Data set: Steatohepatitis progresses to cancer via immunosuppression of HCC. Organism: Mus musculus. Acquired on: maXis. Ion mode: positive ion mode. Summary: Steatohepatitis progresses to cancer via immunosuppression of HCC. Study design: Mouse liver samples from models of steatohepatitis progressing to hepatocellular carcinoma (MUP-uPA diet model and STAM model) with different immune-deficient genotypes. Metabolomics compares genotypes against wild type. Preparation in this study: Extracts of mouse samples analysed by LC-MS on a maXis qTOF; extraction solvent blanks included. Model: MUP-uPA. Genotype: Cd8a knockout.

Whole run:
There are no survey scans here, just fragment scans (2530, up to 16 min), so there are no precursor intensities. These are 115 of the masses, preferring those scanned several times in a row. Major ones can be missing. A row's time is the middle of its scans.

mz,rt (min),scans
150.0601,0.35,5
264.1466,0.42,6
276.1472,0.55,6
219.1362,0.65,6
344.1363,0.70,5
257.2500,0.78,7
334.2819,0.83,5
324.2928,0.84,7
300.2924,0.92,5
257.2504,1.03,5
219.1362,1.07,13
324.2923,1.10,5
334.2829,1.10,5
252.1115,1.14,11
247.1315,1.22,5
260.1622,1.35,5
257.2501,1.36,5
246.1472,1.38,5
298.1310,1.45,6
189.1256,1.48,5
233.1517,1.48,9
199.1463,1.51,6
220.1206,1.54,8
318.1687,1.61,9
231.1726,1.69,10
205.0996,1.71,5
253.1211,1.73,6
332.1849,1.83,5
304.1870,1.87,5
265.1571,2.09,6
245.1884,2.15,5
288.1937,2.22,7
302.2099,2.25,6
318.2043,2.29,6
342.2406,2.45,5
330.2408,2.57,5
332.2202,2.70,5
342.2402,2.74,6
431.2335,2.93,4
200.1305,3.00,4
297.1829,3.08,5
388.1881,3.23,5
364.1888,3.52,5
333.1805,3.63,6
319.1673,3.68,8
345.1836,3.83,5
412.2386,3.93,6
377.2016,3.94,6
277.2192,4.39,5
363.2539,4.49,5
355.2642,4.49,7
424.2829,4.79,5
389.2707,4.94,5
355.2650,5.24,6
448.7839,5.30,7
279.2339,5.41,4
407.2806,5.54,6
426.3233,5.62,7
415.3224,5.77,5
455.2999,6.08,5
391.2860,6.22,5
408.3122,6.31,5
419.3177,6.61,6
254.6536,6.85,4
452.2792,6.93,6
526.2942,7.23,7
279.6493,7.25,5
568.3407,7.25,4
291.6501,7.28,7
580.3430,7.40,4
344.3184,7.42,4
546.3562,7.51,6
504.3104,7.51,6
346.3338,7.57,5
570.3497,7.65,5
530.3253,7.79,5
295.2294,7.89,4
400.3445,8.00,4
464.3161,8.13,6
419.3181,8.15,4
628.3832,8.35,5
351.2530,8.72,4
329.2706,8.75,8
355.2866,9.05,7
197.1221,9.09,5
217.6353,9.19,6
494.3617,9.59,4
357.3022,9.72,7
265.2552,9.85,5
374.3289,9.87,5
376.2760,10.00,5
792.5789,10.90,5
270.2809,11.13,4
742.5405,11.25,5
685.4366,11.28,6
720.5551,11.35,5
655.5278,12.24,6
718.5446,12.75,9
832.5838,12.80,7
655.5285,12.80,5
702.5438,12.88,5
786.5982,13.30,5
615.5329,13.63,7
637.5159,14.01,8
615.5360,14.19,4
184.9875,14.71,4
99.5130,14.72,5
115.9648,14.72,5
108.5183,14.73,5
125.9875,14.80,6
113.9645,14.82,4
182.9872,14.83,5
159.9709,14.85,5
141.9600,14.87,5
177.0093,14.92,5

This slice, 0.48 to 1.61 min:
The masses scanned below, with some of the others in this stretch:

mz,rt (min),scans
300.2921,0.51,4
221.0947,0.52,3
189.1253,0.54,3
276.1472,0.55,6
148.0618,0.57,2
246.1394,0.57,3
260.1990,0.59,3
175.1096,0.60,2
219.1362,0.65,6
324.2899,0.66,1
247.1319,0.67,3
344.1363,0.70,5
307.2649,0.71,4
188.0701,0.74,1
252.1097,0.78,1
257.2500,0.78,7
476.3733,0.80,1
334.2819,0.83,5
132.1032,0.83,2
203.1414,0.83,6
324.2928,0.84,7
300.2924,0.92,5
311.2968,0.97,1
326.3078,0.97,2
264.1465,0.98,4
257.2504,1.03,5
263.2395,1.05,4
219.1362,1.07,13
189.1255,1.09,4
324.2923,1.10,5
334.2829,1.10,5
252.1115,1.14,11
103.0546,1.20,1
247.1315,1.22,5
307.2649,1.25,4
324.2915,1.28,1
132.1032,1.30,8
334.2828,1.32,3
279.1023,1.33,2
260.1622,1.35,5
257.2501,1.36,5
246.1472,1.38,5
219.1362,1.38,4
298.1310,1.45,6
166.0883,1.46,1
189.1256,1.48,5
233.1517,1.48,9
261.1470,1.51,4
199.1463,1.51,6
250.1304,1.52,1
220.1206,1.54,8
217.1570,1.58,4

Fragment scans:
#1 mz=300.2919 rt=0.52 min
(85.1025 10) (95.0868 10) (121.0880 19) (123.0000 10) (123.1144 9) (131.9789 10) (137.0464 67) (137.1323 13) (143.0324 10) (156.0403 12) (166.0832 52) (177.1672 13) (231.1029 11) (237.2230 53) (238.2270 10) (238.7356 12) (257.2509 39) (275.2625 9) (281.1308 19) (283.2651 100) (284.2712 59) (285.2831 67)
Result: Best ion formula, uncertain: C18H38NO2+.

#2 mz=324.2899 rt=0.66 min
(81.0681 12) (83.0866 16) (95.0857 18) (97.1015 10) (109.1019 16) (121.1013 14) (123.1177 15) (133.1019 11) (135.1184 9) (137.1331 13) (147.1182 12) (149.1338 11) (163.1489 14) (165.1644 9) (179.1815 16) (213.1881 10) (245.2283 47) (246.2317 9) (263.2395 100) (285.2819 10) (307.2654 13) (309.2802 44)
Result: Precursor loses NH3 to 307.2654. Ranked ion formulas (unconfirmed): C20H38NO2+, score 0.85. Assuming C20H38NO2+: fragments: 307.2654 C20H35O2+, 285.2819 C18H37O2+, 263.2395 C18H31O+, 245.2283 C18H29+, 213.1881 C13H25O2+, 179.1815 C13H23+, 165.1644 C12H21+, 163.1489 C12H19+, 149.1338 C11H17+, 147.1182 C11H15+, 137.1331 C10H17+, 135.1184 C10H15+, 133.1019 C10H13+, 123.1177 C9H15+, 121.1013 C9H13+, 109.1019 C8H13+, 97.1015 C7H13+, 95.0857 C7H11+, 83.0866 C6H11+. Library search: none.

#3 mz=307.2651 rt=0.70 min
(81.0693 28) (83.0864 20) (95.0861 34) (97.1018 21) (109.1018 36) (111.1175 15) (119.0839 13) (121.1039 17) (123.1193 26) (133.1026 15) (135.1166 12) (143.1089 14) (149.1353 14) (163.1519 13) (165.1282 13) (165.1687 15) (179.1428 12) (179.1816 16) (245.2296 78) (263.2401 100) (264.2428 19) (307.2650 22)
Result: A weak lead: FA 20:3, C20H34O2, [M+H]+.
Peak assignments:
307.2650: C20H35O2+ precursor
263.2401: C18H31O+ (C2H4O lost)
245.2296: C18H29+ (C2H6O2 lost)
179.1816: C13H23+ (C7H12O2 lost)
179.1428: C12H19O+ (C8H16O lost)
165.1282: C11H17O+ (C9H18O lost)
143.1089: C8H15O2+ (C12H20 lost)
135.1166: C10H15+ (C10H20O2 lost)
133.1026: C10H13+ (C10H22O2 lost)
123.1193: C9H15+ (C11H20O2 lost)
111.1175: C8H15+ (C12H20O2 lost)
109.1018: C8H13+ (C12H22O2 lost)
97.1018: C7H13+
95.0861: C7H11+
83.0864: C6H11+
81.0693: C6H9+

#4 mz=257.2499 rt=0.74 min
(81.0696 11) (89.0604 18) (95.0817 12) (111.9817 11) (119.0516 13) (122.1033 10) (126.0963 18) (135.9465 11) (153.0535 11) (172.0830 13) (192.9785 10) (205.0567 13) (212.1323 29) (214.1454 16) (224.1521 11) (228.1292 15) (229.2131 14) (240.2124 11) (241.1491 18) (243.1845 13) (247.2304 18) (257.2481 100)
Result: Small ions: 89.0604 C4H9O2+. Often a marker: 89.0604 (polyethylene glycol unit); isomers are possible. No formula scored well. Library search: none.

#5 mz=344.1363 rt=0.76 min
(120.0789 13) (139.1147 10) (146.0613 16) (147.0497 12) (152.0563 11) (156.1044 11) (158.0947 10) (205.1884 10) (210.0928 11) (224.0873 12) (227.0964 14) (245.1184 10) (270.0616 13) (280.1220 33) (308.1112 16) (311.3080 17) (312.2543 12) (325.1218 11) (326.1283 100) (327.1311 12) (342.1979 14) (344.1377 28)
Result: Best ion formula, uncertain: C15H22NO8+. This scan alone may not settle the call.
Peak assignments:
344.1377: C15H22NO8+ precursor
326.1283: C15H20NO7+ (H2O lost)
308.1112: C15H18NO6+ (2 H2O lost)
280.1220: C14H18NO5+ (CH2O2 + H2O lost)
270.0616: C11H12NO7+ (C4H10O lost)
210.0928: C14H12NO+
156.1044: C8H14NO2+ (C7H8O6 lost)
152.0563: C4H10NO5+ (C11H12O3 lost)
146.0613: C9H8NO+ (C6H14O7 lost)

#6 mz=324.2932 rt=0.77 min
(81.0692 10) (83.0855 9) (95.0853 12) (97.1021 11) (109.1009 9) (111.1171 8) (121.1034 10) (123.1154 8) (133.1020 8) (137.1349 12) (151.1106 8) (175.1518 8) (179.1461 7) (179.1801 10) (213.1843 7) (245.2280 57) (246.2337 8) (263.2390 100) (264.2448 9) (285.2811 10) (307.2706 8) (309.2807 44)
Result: Ranked ion formulas (unconfirmed): C20H38NO2+, score 0.61. Assuming C20H38NO2+: assigned product ions: 285.2811 C18H37O2+, 263.2390 C18H31O+, 245.2280 C18H29+, 213.1843 C13H25O2+, 179.1801 C13H23+, 179.1461 C12H19O+, 137.1349 C10H17+, 133.1020 C10H13+, 121.1034 C9H13+, 111.1171 C8H15+, 109.1009 C8H13+, 97.1021 C7H13+, 95.0853 C7H11+, 83.0855 C6H11+, 81.0692 C6H9+. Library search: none.

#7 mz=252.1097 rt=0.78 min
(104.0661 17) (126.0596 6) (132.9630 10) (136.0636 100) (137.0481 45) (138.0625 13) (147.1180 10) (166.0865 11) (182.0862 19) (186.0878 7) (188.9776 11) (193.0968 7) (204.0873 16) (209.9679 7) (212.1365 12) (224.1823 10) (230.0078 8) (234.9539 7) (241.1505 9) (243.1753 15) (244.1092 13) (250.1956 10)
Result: Best ion formula, uncertain: C10H14N5O3+.
Ranked candidates for C10H13N5O3 [M+H]+:
cordycepin, Nc1ncnc2c1ncn2C1OC(CO)CC1O 10%
other 90%
Peak assignments:
204.0873: C9H10N5O+ (CH4O2 lost)
186.0878: C7H12N3O3+ (C3H2N2 lost)
136.0636: C5H6N5+ (C5H8O3 lost)

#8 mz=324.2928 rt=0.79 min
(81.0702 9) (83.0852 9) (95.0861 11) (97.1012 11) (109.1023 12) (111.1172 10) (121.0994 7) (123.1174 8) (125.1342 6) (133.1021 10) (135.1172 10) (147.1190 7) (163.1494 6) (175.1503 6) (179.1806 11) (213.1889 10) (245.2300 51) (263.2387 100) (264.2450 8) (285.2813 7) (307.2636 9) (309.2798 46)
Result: Best ion formula, uncertain: C20H38NO2+. Another ion of the same compound would help confirm this.
Peak assignments:
307.2636: C20H35O2+ (NH3 lost)
285.2813: C18H37O2+ (C2HN lost)
263.2387: C18H31O+ (C2H7NO lost)
245.2300: C18H29+
179.1806: C13H23+ (C7H15NO2 lost)
175.1503: C13H19+
163.1494: C12H19+ (C8H19NO2 lost)
147.1190: C11H15+
135.1172: C10H15+ (C10H23NO2 lost)
133.1021: C10H13+
125.1342: C9H17+ (C11H21NO2 lost)
123.1174: C9H15+
111.1172: C8H15+
109.1023: C8H13+
97.1012: C7H13+
95.0861: C7H11+
83.0852: C6H11+
81.0702: C6H9+

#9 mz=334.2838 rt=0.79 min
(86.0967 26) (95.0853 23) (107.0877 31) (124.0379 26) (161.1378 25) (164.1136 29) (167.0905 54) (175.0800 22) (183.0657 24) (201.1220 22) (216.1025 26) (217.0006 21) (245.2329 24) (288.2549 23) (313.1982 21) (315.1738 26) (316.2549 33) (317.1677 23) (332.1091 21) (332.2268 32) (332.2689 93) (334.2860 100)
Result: Small ions: 107.0877 C8H11+, 86.0967 C5H12N+. Often a marker: 86.0967 (leucine or isoleucine immonium); isomers are possible. No formula scored well. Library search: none.

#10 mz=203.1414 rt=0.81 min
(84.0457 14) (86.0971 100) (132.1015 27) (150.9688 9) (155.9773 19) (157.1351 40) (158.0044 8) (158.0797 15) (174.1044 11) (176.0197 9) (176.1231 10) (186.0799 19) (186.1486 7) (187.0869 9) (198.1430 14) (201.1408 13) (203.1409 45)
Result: C9H19N2O3+; most likely C9H18N2O3 as [M+H]+. No structure assigned. Class: Carboxylic acids and derivatives.
Ranked candidates for C9H18N2O3 [M+H]+:
Ala-Ile, CCC(C)C(NC(=O)C(C)N)C(=O)O 17%
Ala-Leu, CC(C)CC(NC(=O)C(C)N)C(=O)O 9%
other 74%
Peak assignments:
203.1409: C9H19N2O3+ precursor
157.1351: C8H17N2O+ (CH2O2 lost)
132.1015: C6H14NO2+ (C3H5NO lost)
86.0971: C5H12N+ (C4H7NO3 lost)
84.0457: C4H6NO+ (C5H13NO2 lost)

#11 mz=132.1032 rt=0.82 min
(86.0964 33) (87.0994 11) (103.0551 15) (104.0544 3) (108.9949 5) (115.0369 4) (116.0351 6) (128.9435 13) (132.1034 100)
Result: Ion formula C6H14NO2+; adduct and structure open. This scan alone may not settle the call.

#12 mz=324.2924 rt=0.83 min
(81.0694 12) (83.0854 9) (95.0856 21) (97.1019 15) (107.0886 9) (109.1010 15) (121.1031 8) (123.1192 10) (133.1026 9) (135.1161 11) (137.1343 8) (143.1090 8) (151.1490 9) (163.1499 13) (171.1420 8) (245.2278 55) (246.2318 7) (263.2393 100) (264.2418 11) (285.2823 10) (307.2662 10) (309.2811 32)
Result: Best ion formula, uncertain: C20H38NO2+. Another ion of the same compound would help confirm this.
Peak assignments:
307.2662: C20H35O2+ (NH3 lost)
285.2823: C18H37O2+ (C2HN lost)
263.2393: C18H31O+ (C2H7NO lost)
245.2278: C18H29+
163.1499: C12H19+ (C8H19NO2 lost)
151.1490: C11H19+ (C9H19NO2 lost)
143.1090: C8H15O2+ (C12H23N lost)
137.1343: C10H17+ (C10H21NO2 lost)
135.1161: C10H15+ (C10H23NO2 lost)
133.1026: C10H13+
123.1192: C9H15+
121.1031: C9H13+
109.1010: C8H13+
97.1019: C7H13+
95.0856: C7H11+
83.0854: C6H11+
81.0694: C6H9+

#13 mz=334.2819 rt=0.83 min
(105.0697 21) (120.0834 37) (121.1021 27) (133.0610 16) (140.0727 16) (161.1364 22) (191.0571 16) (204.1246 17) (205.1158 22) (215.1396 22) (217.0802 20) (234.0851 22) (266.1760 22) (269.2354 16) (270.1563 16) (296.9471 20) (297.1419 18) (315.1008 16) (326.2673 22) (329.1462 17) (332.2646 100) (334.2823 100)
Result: No formula scored well. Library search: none.

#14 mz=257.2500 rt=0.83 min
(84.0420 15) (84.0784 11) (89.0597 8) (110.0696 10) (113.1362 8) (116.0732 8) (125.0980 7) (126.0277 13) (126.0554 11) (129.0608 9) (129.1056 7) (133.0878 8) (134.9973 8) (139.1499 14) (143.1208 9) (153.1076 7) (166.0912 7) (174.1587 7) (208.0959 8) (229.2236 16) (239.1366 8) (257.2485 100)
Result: Best ion formula, uncertain: C16H33O2+. Possibly formed in the source.

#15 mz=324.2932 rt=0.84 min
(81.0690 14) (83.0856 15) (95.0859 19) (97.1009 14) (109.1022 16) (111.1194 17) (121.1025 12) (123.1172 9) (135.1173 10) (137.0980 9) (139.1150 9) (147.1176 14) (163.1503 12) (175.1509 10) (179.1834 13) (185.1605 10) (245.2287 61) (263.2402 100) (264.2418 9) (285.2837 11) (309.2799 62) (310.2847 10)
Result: Best ion formula, uncertain: C20H38NO2+. Another ion of the same compound would help confirm this.
Peak assignments:
285.2837: C18H37O2+ (C2HN lost)
263.2402: C18H31O+ (C2H7NO lost)
245.2287: C18H29+
175.1509: C13H19+
163.1503: C12H19+ (C8H19NO2 lost)
147.1176: C11H15+
137.0980: C9H13O+ (C11H25NO lost)
135.1173: C10H15+ (C10H23NO2 lost)
123.1172: C9H15+
121.1025: C9H13+
109.1022: C8H13+
97.1009: C7H13+
95.0859: C7H11+
83.0856: C6H11+
81.0690: C6H9+

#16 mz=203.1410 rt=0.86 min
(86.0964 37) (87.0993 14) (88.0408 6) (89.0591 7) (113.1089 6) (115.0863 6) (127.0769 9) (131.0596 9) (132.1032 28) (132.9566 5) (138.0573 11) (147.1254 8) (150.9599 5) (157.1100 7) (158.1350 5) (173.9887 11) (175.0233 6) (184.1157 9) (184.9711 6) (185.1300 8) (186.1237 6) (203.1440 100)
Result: Precursor loses H2O to 185.1300. Small ions: 147.1254 C5H15N4O+, 115.0863 C5H11N2O+, 113.1089 C6H13N2+, 88.0408 C3H6NO2+, 86.0964 C5H12N+. Often a marker: 86.0964 (leucine or isoleucine immonium); isomers are possible. No formula scored well. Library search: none.

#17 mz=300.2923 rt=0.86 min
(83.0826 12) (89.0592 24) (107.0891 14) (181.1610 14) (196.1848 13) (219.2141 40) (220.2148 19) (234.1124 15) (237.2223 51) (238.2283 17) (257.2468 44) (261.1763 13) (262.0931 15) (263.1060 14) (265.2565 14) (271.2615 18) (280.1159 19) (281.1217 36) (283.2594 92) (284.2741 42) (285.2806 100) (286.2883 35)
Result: Best ion formula, uncertain: C18H38NO2+.

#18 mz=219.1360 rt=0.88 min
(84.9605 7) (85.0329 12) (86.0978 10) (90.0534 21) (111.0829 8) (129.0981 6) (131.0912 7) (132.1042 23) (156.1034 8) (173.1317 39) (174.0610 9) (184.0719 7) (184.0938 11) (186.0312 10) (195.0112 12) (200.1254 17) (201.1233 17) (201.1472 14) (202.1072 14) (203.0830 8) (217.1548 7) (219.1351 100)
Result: Ion formula C9H19N2O4+; adduct and structure open. This scan alone may not settle the call.

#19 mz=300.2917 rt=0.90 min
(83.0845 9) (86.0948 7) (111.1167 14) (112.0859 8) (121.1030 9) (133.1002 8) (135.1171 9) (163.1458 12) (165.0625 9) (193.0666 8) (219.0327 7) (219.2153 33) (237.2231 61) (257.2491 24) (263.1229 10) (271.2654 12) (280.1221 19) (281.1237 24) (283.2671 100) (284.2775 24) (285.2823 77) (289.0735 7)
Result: Ion formula C18H38NO2+; adduct and structure open.
Peak assignments:
283.2671: C18H35O2+ (NH3 lost)
271.2654: C17H35O2+ (CH3N lost)
257.2491: C16H33O2+ (C2H5N lost)
237.2231: C16H29O+
135.1171: C10H15+
133.1002: C10H13+
121.1030: C9H13+
111.1167: C8H15+ (C10H23NO2 lost)
83.0845: C6H11+

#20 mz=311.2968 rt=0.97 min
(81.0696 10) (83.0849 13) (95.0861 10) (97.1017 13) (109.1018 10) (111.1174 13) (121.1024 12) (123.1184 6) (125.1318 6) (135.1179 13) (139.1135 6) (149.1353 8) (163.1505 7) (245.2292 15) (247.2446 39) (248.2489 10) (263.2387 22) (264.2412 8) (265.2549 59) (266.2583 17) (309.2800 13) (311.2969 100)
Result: [M+H]+ of C20H38O2. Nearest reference: FA 18:1 ethyl ester; the fit is partial. Double-bond position and branching are not determined.
Peak assignments:
311.2969: C20H39O2+ precursor
265.2549: C18H33O+ (C2H6O lost)
247.2446: C18H31+
163.1505: C12H19+
139.1135: C9H15O+ (C11H24O lost)
135.1179: C10H15+
125.1318: C9H17+ (C11H22O2 lost)
123.1184: C9H15+ (C11H24O2 lost)
121.1024: C9H13+
111.1174: C8H15+
109.1018: C8H13+
97.1017: C7H13+
95.0861: C7H11+
83.0849: C6H11+
81.0696: C6H9+

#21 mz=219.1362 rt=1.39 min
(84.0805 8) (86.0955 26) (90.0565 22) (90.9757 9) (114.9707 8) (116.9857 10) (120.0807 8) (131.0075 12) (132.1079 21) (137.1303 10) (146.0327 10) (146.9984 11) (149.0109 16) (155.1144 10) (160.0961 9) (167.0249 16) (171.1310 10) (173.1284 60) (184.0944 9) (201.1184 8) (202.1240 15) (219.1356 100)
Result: Ion formula C9H19N2O4+; adduct and structure open. This scan alone may not settle the call.

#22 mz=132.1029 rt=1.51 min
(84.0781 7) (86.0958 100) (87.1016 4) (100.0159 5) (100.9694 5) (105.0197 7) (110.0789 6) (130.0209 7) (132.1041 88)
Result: C6H14NO2+; most likely C6H13NO2 as [M+H]+. No structure assigned. This scan alone may not settle the call.
Ranked candidates for C6H13NO2 [M+H]+:
Leucine, CC(C)CC(N)C(=O)O 19%
Isoleucine, CCC(C)C(N)C(=O)O 6%
N-Methylvaline, CNC(C(=O)O)C(C)C 4%
other 71%
Peak assignments:
132.1041: C6H14NO2+ precursor
86.0958: C5H12N+ (CH2O2 lost)

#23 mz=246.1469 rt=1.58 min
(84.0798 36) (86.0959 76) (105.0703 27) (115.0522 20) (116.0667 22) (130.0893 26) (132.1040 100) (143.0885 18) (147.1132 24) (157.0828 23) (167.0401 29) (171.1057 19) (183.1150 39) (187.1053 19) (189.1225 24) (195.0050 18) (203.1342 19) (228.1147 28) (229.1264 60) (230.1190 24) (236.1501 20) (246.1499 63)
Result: Small ions: 86.0959 C5H12N+, 84.0798 C5H10N+. Often a marker: 86.0959 (leucine or isoleucine immonium), 84.0798 (lysine or pipecolate immonium); isomers are possible. No formula scored well. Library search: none.

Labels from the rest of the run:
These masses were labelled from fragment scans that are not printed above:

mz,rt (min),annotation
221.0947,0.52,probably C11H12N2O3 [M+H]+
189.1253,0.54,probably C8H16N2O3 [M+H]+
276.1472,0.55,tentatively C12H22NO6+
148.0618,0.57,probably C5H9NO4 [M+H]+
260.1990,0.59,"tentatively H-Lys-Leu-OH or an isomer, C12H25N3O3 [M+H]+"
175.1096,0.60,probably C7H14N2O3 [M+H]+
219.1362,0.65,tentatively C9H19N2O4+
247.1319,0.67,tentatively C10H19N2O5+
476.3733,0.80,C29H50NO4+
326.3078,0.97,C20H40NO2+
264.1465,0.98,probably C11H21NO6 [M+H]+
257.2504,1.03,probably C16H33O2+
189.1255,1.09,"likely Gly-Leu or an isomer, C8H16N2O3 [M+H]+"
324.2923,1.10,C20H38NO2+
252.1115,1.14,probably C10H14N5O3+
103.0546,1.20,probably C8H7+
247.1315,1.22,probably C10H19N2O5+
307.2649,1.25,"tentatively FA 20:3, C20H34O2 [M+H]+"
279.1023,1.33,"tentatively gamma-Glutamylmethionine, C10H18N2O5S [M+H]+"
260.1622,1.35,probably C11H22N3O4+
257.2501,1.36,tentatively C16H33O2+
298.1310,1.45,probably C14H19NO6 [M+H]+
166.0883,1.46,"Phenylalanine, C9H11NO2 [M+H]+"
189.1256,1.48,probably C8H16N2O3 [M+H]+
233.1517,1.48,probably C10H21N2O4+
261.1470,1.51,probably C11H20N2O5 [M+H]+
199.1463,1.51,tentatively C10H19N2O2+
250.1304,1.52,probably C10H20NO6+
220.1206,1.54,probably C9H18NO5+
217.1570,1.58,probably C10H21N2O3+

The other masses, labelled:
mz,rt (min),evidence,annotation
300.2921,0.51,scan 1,tentatively C18H38NO2+
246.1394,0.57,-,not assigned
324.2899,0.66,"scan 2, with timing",probably [M+NH4]+ of the molecule that gives 307.2649 (tentatively FA 20:3)
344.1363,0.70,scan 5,tentatively C15H22NO8+
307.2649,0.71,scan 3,"tentatively FA 20:3, C20H34O2 [M+H]+"
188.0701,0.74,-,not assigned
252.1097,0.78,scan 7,tentatively C10H14N5O3+
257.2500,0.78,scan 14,tentatively C16H33O2+
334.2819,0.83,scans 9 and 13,not assigned
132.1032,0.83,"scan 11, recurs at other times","probably C6H14NO2+ (perhaps background, or a peak's tail)"
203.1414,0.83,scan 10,probably C9H18N2O3 [M+H]+
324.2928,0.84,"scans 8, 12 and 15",tentatively C20H38NO2+
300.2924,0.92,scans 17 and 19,tentatively C18H38NO2+
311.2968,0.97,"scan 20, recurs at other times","tentatively FA 18:1 ethyl ester or an isomer, C20H38O2 [M+H]+ (perhaps background, or a peak's tail)"
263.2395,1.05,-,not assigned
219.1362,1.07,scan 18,probably C9H19N2O4+
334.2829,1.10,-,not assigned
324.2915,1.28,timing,probably [M+NH4]+ of the molecule that gives 307.2649 (tentatively FA 20:3)
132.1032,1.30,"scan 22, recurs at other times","probably C6H13NO2 [M+H]+ (perhaps background, or a peak's tail)"
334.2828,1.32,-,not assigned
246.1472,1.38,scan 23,not assigned
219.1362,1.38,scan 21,probably C9H19N2O4+

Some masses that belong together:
- At 0.71 min, 2 masses probably come from one molecule, tentatively FA 20:3 (C20H34O2): 307.2649 [M+H]+ and 324.2899 [M+NH4]+.
- At 1.25 min, 2 masses probably come from one molecule, tentatively FA 20:3 (C20H34O2): 307.2649 [M+H]+ and 324.2915 [M+NH4]+.